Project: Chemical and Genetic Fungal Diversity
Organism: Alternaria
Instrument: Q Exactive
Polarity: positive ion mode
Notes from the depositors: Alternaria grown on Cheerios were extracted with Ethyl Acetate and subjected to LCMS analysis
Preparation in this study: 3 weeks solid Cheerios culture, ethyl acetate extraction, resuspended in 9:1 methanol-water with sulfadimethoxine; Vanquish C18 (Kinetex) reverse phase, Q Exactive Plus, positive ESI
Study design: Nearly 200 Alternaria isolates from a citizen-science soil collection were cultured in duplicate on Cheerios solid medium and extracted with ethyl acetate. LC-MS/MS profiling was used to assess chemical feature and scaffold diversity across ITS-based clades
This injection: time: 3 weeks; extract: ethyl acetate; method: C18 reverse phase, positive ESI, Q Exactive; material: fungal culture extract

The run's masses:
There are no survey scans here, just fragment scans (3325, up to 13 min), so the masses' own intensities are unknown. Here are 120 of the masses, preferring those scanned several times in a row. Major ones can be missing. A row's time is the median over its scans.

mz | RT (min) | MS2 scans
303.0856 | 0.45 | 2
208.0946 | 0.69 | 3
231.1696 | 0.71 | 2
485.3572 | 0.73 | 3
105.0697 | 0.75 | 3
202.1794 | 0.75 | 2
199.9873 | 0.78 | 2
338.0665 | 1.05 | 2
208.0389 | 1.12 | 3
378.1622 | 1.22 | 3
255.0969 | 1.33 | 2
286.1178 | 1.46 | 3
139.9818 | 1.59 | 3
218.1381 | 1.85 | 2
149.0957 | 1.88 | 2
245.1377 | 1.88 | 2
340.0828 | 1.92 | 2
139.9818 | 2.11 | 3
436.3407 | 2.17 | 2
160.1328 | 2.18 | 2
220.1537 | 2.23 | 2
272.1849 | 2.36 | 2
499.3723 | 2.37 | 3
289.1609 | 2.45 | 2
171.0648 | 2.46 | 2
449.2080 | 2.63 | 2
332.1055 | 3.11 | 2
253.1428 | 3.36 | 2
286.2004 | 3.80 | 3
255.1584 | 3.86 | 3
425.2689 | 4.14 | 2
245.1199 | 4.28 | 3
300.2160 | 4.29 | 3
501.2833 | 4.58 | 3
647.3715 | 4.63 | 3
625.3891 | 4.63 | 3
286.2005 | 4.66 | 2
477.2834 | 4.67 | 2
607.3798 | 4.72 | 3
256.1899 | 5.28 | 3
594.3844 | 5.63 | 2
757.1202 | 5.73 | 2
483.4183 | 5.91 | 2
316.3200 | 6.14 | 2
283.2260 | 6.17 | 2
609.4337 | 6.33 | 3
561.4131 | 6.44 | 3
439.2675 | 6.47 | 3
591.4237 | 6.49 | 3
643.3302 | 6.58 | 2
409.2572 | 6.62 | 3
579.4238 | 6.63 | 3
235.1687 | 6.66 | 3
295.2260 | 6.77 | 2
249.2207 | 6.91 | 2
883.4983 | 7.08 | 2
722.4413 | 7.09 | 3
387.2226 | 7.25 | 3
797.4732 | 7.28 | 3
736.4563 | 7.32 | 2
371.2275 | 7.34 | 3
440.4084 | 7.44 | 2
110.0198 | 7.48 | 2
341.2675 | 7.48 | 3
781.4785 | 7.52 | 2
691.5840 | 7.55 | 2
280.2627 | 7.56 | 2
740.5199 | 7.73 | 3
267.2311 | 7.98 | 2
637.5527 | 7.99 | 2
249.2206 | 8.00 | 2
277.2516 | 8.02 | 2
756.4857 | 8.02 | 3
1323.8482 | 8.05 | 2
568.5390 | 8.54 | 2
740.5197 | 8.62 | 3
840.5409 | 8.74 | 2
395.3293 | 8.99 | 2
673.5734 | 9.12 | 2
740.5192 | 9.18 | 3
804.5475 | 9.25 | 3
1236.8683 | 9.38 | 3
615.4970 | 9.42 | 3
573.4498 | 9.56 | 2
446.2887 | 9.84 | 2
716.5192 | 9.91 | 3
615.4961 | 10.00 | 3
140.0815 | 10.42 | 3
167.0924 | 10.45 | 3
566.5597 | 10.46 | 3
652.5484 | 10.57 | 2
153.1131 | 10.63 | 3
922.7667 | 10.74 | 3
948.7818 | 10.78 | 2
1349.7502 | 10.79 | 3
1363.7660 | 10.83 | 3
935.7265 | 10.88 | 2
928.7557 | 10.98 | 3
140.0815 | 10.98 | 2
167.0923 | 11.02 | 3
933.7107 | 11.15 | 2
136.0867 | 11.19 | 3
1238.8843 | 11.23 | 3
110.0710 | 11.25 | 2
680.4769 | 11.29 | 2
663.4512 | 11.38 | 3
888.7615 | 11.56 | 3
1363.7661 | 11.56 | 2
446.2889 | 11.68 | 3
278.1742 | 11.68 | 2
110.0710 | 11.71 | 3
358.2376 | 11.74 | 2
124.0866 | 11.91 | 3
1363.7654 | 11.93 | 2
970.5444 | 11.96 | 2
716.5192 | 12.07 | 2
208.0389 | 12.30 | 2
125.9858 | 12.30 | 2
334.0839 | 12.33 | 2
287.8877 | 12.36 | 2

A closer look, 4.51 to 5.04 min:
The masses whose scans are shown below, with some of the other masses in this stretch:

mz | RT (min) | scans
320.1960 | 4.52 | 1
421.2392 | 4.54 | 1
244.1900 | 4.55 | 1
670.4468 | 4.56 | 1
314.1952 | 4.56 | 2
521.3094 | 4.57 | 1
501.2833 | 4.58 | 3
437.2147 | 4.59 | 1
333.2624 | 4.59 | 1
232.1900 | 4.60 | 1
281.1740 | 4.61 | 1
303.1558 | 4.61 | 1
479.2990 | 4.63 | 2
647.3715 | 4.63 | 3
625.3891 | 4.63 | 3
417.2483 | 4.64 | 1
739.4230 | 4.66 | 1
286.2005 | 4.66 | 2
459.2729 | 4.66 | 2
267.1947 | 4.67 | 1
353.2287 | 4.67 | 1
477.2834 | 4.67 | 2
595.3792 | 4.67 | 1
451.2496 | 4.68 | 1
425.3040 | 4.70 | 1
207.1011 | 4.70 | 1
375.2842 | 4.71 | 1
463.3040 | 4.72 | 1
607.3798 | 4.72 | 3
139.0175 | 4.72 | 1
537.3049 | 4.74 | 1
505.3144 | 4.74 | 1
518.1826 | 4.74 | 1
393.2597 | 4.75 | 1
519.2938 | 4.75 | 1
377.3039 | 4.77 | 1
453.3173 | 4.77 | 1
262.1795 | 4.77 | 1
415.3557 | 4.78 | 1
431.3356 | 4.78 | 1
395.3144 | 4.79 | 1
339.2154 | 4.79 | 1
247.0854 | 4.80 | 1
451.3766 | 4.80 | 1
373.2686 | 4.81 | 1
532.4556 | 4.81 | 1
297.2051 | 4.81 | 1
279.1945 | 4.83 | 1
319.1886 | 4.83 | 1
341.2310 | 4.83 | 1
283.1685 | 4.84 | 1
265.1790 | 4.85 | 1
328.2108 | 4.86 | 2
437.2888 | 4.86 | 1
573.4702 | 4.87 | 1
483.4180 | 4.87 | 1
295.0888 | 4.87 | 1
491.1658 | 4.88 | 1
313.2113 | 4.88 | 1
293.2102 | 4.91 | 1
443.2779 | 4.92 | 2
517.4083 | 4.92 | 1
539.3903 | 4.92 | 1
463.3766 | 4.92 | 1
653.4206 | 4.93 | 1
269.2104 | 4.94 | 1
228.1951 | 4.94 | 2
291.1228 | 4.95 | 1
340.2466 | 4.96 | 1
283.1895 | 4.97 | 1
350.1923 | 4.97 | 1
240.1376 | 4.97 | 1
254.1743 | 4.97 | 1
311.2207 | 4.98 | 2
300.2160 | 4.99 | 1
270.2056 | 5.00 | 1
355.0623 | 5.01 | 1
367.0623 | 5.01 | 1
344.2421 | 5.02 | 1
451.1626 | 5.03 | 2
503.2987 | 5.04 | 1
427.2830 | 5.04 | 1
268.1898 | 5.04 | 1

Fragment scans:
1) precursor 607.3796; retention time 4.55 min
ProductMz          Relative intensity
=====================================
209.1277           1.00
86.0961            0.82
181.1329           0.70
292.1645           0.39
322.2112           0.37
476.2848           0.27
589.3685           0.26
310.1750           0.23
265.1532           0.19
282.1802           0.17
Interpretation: Ion C30H51N6O7+, likely [M+H]+ of C30H50N6O7; structure open. Class: Carboxylic acids and derivatives.
Fragment ions:
  86.0961 C5H12N+
  181.1329 C10H17N2O+
  209.1277 C11H17N2O2+
  265.1532 C14H21N2O3+
  282.1802 C14H24N3O3+
  292.1645 C15H22N3O3+
  310.1750 C15H24N3O4+
  322.2112 C17H28N3O3+
  476.2848 C24H38N5O5+
  589.3685 C30H49N6O6+ loss of H2O
Chance of each structure for C30H50N6O7 [M+H]+:
  fusahexin, CC(C)CC1NC(=O)C(C)NC(=O)C(CC(C)C)NC(=O)C(CC(C)C)NC(=O)C2CCC3OC(C)C(NC1=O)C(=O)N32: 0.16
  not listed: 0.84

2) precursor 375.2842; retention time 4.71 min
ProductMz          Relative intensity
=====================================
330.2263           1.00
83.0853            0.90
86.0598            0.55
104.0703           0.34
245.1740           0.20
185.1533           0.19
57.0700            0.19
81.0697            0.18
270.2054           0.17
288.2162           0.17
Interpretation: Ion formula probably C19H39N2O5+.
Fragment ions:
  57.0700 C4H9+
  81.0697 C6H9+
  83.0853 C6H11+
  86.0598 C4H8NO+
  104.0703 C4H10NO2+
  185.1533 C11H21O2+
  245.1740 C13H25O4+
  270.2054 C15H28NO3+
  288.2162 C15H30NO4+ loss of C4H9NO
  330.2263 C17H32NO5+ loss of C2H7N

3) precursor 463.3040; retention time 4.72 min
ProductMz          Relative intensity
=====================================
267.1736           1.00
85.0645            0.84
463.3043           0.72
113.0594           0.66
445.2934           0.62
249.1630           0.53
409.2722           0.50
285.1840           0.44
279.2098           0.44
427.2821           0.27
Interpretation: Ion C27H43O6+, likely [M+H]+ of C27H42O6; structure open. Class: Steroids and steroid derivatives.
Fragment ions:
  85.0645 C5H9O+
  113.0594 C6H9O2+
  249.1630 C19H21+
  285.1840 C19H25O2+
  409.2722 C27H37O3+ loss of 3 H2O
  427.2821 C27H39O4+ loss of 2 H2O
  445.2934 C27H41O5+ loss of H2O
  463.3043 precursor

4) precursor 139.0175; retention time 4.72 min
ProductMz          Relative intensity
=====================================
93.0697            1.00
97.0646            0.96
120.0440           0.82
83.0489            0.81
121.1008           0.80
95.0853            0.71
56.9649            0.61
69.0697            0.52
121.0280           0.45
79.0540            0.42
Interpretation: Reads as calcium adduct ion (CaC4H7N2O+). This scan alone may not settle the call.

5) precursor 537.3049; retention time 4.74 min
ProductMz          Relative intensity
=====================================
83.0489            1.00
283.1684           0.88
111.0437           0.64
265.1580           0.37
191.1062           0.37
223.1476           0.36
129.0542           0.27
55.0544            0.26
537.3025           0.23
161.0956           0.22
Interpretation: Ion formula C29H45O9+; adduct and structure open.
Fragment ions:
  55.0544 C4H7+
  83.0489 C5H7O+
  111.0437 C6H7O2+
  129.0542 C6H9O3+
  161.0956 C11H13O+
  191.1062 C12H15O2+
  223.1476 C17H19+
  265.1580 C19H21O+
  283.1684 C19H23O2+
  537.3025 precursor

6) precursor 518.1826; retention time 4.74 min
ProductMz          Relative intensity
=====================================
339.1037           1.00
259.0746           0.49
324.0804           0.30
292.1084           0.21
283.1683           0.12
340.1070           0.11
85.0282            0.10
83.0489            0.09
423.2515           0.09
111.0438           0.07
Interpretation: Small ions: 111.0438 C6H7O2+, 85.0282 C4H5O2+, 83.0489 C5H7O+.

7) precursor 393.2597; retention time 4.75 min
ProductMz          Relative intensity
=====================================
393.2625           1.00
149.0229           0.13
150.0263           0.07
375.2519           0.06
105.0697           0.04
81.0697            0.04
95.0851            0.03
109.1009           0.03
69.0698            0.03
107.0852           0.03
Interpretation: Small ions: 109.1009 C8H13+, 107.0852 C8H11+, 105.0697 C8H9+, 95.0851 C7H11+, 81.0697 C6H9+, 69.0698 C5H9+.

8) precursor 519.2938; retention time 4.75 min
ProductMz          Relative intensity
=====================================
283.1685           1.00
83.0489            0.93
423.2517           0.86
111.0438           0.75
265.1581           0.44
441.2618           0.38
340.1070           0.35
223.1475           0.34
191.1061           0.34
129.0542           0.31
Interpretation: Ion formula C29H43O8+; adduct and structure open.
Fragment ions:
  83.0489 C5H7O+
  111.0438 C6H7O2+
  129.0542 C6H9O3+
  191.1061 C12H15O2+
  223.1475 C17H19+
  265.1581 C19H21O+
  283.1685 C19H23O2+
  423.2517 C27H35O4+
  441.2618 C27H37O5+ loss of C2H6O3

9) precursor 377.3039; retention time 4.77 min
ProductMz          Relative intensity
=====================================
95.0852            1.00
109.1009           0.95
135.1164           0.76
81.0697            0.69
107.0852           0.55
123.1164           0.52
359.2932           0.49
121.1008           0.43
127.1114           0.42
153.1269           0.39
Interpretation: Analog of Panaxadiol (CC1(C)CCCC(C)(C2CCC3(C)C2C(O)CC2C4(C)CCC(O)C(C)(C)C4CCC23C)O1); mass difference -84.0939, -C6H12. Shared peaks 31, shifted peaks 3. Ion C24H41O3+, neutral C24H40O3. The formula is firmer than the structure.
Fragment ions:
  81.0697 C6H9+
  95.0852 C7H11+
  107.0852 C8H11+
  109.1009 C8H13+
  123.1164 C9H15+
  127.1114 C8H15O+
  135.1164 C10H15+
  359.2932 C24H39O2+ loss of H2O

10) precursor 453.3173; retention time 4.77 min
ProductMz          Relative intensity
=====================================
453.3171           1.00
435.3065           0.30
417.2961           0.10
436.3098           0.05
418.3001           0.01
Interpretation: Ion C24H46NaO6+, likely [M+Na]+ of C24H46O6; structure open.
Fragment ions:
  435.3065 C24H44NaO5+ loss of H2O
  453.3171 precursor

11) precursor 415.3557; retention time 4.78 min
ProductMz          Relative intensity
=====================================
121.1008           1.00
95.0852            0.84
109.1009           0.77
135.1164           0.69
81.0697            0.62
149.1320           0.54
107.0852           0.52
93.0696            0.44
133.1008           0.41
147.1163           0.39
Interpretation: Level 3: related to the [M+H-H2O]+ ion of 24(S)-hydroxycholesterol, CC(C)C(O)CCC(C)C1CCC2C3CC=C4CC(O)CCC4(C)C3CCC12C, with +CH2O (+30.0106 Da). (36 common, 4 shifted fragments) That gives C28H47O2+.
Fragment ions:
  81.0697 C6H9+
  93.0696 C7H9+
  95.0852 C7H11+
  107.0852 C8H11+
  109.1009 C8H13+
  133.1008 C10H13+
  135.1164 C10H15+
  147.1163 C11H15+
  149.1320 C11H17+

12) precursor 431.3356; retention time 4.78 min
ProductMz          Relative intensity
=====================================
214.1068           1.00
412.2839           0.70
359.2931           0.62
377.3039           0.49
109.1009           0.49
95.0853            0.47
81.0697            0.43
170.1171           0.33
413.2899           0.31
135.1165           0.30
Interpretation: Comes out with scan 10, and together they fit one molecule, C24H46O6, as [M+Na]+ there and [M+H]+ here. That would make the ion C24H47O6+.
Fragment ions:
  81.0697 C6H9+
  95.0853 C7H11+
  109.1009 C8H13+
  135.1165 C10H15+
  359.2931 C24H39O2+
  377.3039 C24H41O3+ loss of 3 H2O

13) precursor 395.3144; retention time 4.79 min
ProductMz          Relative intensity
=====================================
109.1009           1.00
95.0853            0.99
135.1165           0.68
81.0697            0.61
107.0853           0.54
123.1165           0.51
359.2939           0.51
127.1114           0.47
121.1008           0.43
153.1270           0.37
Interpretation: Ion formula C24H43O4+; adduct and structure open.
Fragment ions:
  81.0697 C6H9+
  95.0853 C7H11+
  107.0853 C8H11+
  109.1009 C8H13+
  123.1165 C9H15+
  127.1114 C8H15O+
  135.1165 C10H15+
  153.1270 C10H17O+
  359.2939 C24H39O2+ loss of 2 H2O

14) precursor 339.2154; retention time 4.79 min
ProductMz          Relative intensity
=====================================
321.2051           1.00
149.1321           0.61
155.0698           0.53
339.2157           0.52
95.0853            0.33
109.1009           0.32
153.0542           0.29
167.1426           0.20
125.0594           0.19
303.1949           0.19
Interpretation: Ion formula C19H31O5+; adduct and structure open.
Fragment ions:
  95.0853 C7H11+
  109.1009 C8H13+
  125.0594 C7H9O2+
  149.1321 C11H17+
  153.0542 C8H9O3+
  155.0698 C8H11O3+
  167.1426 C11H19O+
  303.1949 C19H27O3+ loss of 2 H2O
  321.2051 C19H29O4+ loss of H2O
  339.2157 precursor

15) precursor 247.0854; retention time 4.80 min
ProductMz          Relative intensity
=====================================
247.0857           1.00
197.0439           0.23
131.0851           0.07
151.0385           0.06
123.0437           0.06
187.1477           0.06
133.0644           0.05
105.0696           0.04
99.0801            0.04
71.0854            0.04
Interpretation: Small ions: 131.0851 C10H11+, 123.0437 C7H7O2+, 105.0696 C8H9+, 99.0801 C6H11O+, 71.0854 C5H11+.

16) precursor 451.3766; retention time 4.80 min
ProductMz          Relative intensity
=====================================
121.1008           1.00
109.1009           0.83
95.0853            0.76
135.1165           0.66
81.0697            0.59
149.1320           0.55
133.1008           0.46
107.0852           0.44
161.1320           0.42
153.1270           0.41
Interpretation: Ion C28H51O4+, likely [M+H]+ of C28H50O4; structure open.
Fragment ions:
  81.0697 C6H9+
  95.0853 C7H11+
  107.0852 C8H11+
  109.1009 C8H13+
  133.1008 C10H13+
  135.1165 C10H15+
  149.1320 C11H17+
  153.1270 C10H17O+
  161.1320 C12H17+

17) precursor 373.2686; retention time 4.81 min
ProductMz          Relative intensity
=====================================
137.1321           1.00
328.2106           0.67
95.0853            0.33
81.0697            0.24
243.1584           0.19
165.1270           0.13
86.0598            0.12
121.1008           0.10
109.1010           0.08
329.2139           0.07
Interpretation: Mass differences fit C2H7N to 328.2106. Ranked ion formulas (unconfirmed): C19H37N2O5+ 0.60. The first would be C19H36N2O5 as [M+H]+. Assuming C19H37N2O5+: fragment formulas: 328.2106 C17H30NO5+, 243.1584 C13H23O4+, 165.1270 C11H17O+, 137.1321 C10H17+, 109.1010 C8H13+, 95.0853 C7H11+, 86.0598 C4H8NO+, 81.0697 C6H9+.

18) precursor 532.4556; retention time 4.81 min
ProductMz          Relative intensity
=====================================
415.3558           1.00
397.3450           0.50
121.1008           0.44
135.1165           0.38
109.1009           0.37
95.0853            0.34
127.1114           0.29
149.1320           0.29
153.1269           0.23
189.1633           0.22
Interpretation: Ranked ion formulas (unconfirmed): C30H62NO6+ 0.79. The first would be C30H58O6 as [M+NH4]+. Assuming C30H62NO6+: assigned ions: 415.3558 C28H47O2+, 189.1633 C14H21+, 153.1269 C10H17O+, 149.1320 C11H17+, 135.1165 C10H15+, 127.1114 C8H15O+, 109.1009 C8H13+, 95.0853 C7H11+.

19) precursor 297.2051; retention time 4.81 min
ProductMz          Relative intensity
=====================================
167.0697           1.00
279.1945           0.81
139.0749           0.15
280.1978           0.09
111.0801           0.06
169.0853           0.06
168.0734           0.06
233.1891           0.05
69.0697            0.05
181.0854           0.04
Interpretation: Ion formula C17H29O4+; adduct and structure open.
Fragment ions:
  69.0697 C5H9+
  111.0801 C7H11O+
  139.0749 C8H11O2+
  167.0697 C9H11O3+
  169.0853 C9H13O3+
  181.0854 C10H13O3+
  233.1891 C16H25O+ loss of CH2O2 + H2O
  279.1945 C17H27O3+ loss of H2O

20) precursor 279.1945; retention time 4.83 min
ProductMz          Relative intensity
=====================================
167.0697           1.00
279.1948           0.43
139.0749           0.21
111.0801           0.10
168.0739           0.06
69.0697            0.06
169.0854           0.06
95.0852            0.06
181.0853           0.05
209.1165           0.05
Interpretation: Ion formula C17H27O3+; adduct and structure open.
Fragment ions:
  69.0697 C5H9+
  95.0852 C7H11+
  111.0801 C7H11O+
  139.0749 C8H11O2+
  167.0697 C9H11O3+
  169.0854 C9H13O3+
  181.0853 C10H13O3+ loss of C7H14
  209.1165 C12H17O3+ loss of C5H10
  279.1948 precursor

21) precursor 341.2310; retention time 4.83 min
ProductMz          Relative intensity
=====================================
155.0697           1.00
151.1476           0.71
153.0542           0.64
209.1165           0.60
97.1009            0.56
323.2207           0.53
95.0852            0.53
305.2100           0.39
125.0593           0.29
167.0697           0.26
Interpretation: Ion C19H33O5+, likely [M+H]+ of C19H32O5; structure open.
Fragment ions:
  95.0852 C7H11+
  97.1009 C7H13+
  125.0593 C7H9O2+
  151.1476 C11H19+
  153.0542 C8H9O3+
  155.0697 C8H11O3+
  167.0697 C9H11O3+
  209.1165 C12H17O3+
  305.2100 C19H29O3+ loss of 2 H2O
  323.2207 C19H31O4+ loss of H2O

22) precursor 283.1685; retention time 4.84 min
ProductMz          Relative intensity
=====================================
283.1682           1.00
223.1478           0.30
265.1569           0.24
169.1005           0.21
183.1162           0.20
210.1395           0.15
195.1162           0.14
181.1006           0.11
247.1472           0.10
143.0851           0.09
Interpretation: Ion formula C19H23O2+; adduct and structure open.
Fragment ions:
  143.0851 C11H11+
  169.1005 C13H13+
  181.1006 C14H13+
  183.1162 C14H15+
  195.1162 C15H15+ loss of C4H8O2
  210.1395 C16H18+•
  223.1478 C17H19+ loss of C2H4O2
  247.1472 C19H19+ loss of 2 H2O
  283.1682 precursor

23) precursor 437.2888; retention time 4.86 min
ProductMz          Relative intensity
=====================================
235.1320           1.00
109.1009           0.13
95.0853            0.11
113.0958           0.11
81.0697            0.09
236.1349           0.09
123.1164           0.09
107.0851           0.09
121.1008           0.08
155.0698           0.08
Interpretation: Ion formula probably C25H41O6+.
Fragment ions:
  81.0697 C6H9+
  95.0853 C7H11+
  107.0851 C8H11+
  109.1009 C8H13+
  113.0958 C7H13O+
  123.1164 C9H15+
  155.0698 C8H11O3+
  235.1320 C14H19O3+

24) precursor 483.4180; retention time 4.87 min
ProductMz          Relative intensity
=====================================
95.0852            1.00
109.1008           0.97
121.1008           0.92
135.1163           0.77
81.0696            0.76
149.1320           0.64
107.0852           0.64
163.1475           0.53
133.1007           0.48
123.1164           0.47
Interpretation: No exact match. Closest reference: Protopanaxadiol, CC(C)=CCCC(C)(O)C1CCC2(C)C1C(O)CC1C3(C)CCC(O)C(C)(C)C3CCC12C ([M+H-2H2O]+ 425.3778), shifted by +58.0419 (+C3H6O). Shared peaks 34, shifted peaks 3. That gives C33H55O2+. Treat the relationship as a lead only.
Fragment ions:
  81.0696 C6H9+
  95.0852 C7H11+
  107.0852 C8H11+
  109.1008 C8H13+
  123.1164 C9H15+
  133.1007 C10H13+
  135.1163 C10H15+
  149.1320 C11H17+
  163.1475 C12H19+

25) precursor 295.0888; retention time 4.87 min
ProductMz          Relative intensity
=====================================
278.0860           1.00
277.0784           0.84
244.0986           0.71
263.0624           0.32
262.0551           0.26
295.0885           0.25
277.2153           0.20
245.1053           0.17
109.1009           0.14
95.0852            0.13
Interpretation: Ion C17H15N2OS+, likely [M+H]+ of C17H14N2OS; structure open.
Fragment ions:
  244.0986 C17H12N2+•
  262.0551 C16H10N2S+•
  263.0624 C16H11N2S+ loss of CH4O
  277.0784 C17H13N2S+ loss of H2O
  278.0860 C17H14N2S+•
  295.0885 precursor

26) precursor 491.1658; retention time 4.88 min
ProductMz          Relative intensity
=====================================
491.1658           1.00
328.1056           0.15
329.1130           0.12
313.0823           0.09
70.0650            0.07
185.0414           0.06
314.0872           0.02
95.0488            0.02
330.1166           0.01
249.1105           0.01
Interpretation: Mass differences fit C6H10O5 to 329.1130. Small ions: 95.0488 C6H7O+, 70.0650 C4H8N+. Ranked ion formulas (unconfirmed): C24H31N2O5S2+ 0.19.

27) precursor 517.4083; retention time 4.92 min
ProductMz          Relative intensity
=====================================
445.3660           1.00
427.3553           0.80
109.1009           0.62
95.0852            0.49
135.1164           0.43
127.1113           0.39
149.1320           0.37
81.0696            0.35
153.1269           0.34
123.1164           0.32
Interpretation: Ranked ion formulas (unconfirmed): C29H57O7+ 0.87. The first would be C29H56O7 as [M+H]+. Assuming C29H57O7+: fragment formulas: 445.3660 C29H49O3+, 427.3553 C29H47O2+, 153.1269 C10H17O+, 149.1320 C11H17+, 135.1164 C10H15+, 127.1113 C8H15O+, 123.1164 C9H15+, 109.1009 C8H13+, 95.0852 C7H11+, 81.0696 C6H9+.

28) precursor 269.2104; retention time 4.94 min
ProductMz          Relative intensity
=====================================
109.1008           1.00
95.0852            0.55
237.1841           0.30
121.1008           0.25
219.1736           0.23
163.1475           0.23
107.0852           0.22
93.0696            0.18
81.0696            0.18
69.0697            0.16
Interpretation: Ion formula C16H29O3+; adduct and structure open.
Fragment ions:
  69.0697 C5H9+
  81.0696 C6H9+
  93.0696 C7H9+
  95.0852 C7H11+
  107.0852 C8H11+
  109.1008 C8H13+
  163.1475 C12H19+
  219.1736 C15H23O+
  237.1841 C15H25O2+ loss of CH4O
Chance of each structure for C16H28O3 [M+H]+:
  COC(C)(C)CCCC(C)CC=CC(C)=CC(=O)O: 0.28
  not listed: 0.72

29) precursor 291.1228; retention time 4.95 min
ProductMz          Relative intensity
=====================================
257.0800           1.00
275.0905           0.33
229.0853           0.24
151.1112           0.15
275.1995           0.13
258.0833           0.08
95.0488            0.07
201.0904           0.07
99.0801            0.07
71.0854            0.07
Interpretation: Ion formula C16H19O5+; adduct and structure open.
Fragment ions:
  71.0854 C5H11+
  95.0488 C6H7O+
  99.0801 C6H11O+
  151.1112 C10H15O+
  201.0904 C13H13O2+ loss of C3H6O3
  229.0853 C14H13O3+ loss of C2H6O2
  257.0800 C15H13O4+
  275.0905 C15H15O5+ loss of CH4

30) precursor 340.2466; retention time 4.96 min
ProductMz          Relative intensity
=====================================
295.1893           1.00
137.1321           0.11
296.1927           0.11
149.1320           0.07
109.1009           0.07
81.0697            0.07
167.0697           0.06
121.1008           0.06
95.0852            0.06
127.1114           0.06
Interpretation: Ion formula probably C19H34NO4+.
Fragment ions:
  81.0697 C6H9+
  95.0852 C7H11+
  109.1009 C8H13+
  127.1114 C8H15O+
  137.1321 C10H17+
  149.1320 C11H17+
  167.0697 C9H11O3+
  295.1893 C17H27O4+ loss of C2H7N

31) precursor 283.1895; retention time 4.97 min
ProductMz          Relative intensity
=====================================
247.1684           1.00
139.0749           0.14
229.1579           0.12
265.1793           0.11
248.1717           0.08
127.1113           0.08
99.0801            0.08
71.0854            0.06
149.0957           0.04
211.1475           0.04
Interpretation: Ion formula C16H27O4+; adduct and structure open.
Fragment ions:
  71.0854 C5H11+
  99.0801 C6H11O+
  127.1113 C8H15O+
  139.0749 C8H11O2+
  149.0957 C10H13O+
  211.1475 C16H19+
  229.1579 C16H21O+ loss of 3 H2O
  247.1684 C16H23O2+ loss of 2 H2O
  265.1793 C16H25O3+ loss of H2O

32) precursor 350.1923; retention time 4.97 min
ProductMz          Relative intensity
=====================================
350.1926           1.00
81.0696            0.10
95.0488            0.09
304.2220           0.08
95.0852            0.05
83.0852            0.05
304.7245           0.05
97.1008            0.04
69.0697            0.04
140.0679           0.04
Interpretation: Ion formula probably C17H29NNaO5+. This ion alone may not settle the call.
Fragment ions:
  69.0697 C5H9+
  81.0696 C6H9+
  83.0852 C6H11+
  95.0488 C6H7O+
  95.0852 C7H11+
  97.1008 C7H13+
  140.0679 C5H11NNaO2+
  350.1926 precursor

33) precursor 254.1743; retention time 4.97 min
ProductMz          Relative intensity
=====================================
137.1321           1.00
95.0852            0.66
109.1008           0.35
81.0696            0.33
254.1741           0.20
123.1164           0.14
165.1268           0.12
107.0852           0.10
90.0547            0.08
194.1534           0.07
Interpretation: Ion formula C14H24NO3+; adduct and structure open.
Fragment ions:
  81.0696 C6H9+
  90.0547 C3H8NO2+
  95.0852 C7H11+
  107.0852 C8H11+
  109.1008 C8H13+
  123.1164 C9H15+
  137.1321 C10H17+
  165.1268 C11H17O+ loss of C3H7NO2
  194.1534 C12H20NO+ loss of C2H4O2
  254.1741 precursor

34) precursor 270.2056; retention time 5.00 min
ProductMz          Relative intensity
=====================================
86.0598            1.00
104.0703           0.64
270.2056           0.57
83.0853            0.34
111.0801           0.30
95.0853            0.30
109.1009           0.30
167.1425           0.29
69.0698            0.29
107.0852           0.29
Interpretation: Ion formula C15H28NO3+; adduct and structure open.
Fragment ions:
  69.0698 C5H9+
  83.0853 C6H11+
  86.0598 C4H8NO+
  95.0853 C7H11+
  104.0703 C4H10NO2+
  107.0852 C8H11+
  109.1009 C8H13+
  111.0801 C7H11O+
  167.1425 C11H19O+
  270.2056 precursor

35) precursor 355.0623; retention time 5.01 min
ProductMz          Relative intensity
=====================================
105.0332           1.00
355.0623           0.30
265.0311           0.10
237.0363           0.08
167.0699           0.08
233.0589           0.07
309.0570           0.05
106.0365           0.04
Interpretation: Ion formula C19H15O5S+; adduct and structure open.
Fragment ions:
  105.0332 C7H5O+
  233.0589 C16H9O2+
  237.0363 C15H9OS+
  265.0311 C16H9O2S+ loss of C3H6O3
  309.0570 C18H13O3S+ loss of CH2O2
  355.0623 precursor

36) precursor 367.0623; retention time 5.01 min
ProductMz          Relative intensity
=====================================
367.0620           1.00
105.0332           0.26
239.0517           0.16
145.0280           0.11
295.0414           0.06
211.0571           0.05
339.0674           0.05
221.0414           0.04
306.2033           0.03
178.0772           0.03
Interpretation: Mass differences fit CO to 339.0674. Ranked ion formulas (unconfirmed): C20H15O5S+ 0.88; C12H19N2O7S2+ 0.12. Assuming C20H15O5S+: fragments: 339.0674 C19H15O4S+, 295.0414 C17H11O3S+, 239.0517 C15H11OS+, 221.0414 C15H9S+, 211.0571 C14H11S+, 145.0280 C9H5O2+, 105.0332 C7H5O+.

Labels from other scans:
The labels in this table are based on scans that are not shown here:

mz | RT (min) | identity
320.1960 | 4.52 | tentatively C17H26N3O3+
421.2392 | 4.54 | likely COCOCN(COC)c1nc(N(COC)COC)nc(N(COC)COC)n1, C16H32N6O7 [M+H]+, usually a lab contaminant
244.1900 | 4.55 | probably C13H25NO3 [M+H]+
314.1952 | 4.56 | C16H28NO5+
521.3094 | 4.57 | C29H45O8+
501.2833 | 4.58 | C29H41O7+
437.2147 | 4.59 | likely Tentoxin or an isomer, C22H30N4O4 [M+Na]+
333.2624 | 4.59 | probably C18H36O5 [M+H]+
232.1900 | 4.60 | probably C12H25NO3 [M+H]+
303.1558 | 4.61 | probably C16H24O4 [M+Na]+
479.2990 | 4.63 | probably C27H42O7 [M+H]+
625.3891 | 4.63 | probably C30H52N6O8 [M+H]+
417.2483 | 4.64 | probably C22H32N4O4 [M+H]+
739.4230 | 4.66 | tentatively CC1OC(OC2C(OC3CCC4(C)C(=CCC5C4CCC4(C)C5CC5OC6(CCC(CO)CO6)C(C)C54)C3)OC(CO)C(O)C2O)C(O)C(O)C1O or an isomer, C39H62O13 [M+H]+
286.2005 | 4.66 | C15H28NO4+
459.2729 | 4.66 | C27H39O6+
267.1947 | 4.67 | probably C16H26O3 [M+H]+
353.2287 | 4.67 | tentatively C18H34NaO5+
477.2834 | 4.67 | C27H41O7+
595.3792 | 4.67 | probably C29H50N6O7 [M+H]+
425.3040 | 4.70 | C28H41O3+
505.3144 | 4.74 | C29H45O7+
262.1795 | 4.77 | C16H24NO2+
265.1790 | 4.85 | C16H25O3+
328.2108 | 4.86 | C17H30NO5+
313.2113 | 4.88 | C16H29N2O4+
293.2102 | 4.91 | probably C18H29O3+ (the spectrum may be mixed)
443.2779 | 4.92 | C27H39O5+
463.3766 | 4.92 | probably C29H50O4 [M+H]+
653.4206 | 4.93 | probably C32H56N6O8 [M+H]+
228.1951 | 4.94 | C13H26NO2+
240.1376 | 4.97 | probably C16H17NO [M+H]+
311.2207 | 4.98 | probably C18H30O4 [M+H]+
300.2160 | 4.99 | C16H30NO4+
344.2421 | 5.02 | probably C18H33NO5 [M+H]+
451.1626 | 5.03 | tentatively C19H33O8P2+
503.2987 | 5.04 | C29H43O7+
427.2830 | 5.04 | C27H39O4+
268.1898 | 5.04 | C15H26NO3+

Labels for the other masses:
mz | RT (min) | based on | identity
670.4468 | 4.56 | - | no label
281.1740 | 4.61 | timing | probably [M+H]+ of the molecule that gives 303.1558 (C16H24O4)
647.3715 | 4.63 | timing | probably [M+Na]+ of the molecule that gives 625.3891 (C30H52N6O8)
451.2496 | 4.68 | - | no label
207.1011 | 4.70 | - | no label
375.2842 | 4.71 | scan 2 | tentatively C19H39N2O5+
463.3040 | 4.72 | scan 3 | probably C27H42O6 [M+H]+
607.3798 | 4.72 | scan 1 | probably C30H50N6O7 [M+H]+
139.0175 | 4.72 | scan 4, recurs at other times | probably a calcium adduct ion (perhaps background, or a peak's tail)
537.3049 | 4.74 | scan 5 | C29H45O9+
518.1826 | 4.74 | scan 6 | no label
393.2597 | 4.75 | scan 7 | no label
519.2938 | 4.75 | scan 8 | C29H43O8+
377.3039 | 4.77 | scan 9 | C24H41O3+
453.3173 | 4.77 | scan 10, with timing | probably [M+Na]+ of the molecule that gives 431.3356 (C24H46O6)
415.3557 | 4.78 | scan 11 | C28H47O2+
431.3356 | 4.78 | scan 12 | probably C24H46O6 [M+H]+
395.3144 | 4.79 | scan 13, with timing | probably [M+H-2H2O]+ of the molecule that gives 431.3356 (C24H46O6)
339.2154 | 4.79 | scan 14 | C19H31O5+
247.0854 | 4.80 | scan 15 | no label
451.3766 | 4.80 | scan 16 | probably C28H50O4 [M+H]+
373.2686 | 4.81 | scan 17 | no label
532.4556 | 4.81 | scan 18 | no label
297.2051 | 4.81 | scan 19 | C17H29O4+
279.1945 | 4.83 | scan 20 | C17H27O3+
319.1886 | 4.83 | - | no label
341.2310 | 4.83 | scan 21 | probably C19H32O5 [M+H]+
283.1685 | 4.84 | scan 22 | C19H23O2+
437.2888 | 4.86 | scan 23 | tentatively C25H41O6+
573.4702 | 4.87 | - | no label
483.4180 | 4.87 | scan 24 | C33H55O2+
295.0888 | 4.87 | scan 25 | probably C17H14N2OS [M+H]+
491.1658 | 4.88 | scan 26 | no label
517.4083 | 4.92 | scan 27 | no label
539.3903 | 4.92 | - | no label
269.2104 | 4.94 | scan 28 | C16H29O3+
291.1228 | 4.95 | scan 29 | C16H19O5+
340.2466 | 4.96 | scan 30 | tentatively C19H34NO4+
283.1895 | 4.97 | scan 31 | C16H27O4+
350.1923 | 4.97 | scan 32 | tentatively C17H29NNaO5+
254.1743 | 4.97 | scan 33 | C14H24NO3+
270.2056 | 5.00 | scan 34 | C15H28NO3+
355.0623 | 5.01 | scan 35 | C19H15O5S+
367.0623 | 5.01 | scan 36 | no label

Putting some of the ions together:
- At 4.61 min, 2 masses probably come from one molecule, C16H24O4: 303.1558 [M+Na]+ and 281.1740 [M+H]+.
- At 4.63 min, 2 masses probably come from one molecule, C30H52N6O8: 625.3891 [M+H]+ and 647.3715 [M+Na]+.
- At 4.78 min, 3 masses probably come from one molecule, C24H46O6: 431.3356 [M+H]+, 453.3173 [M+Na]+ and 395.3144 [M+H-2H2O]+.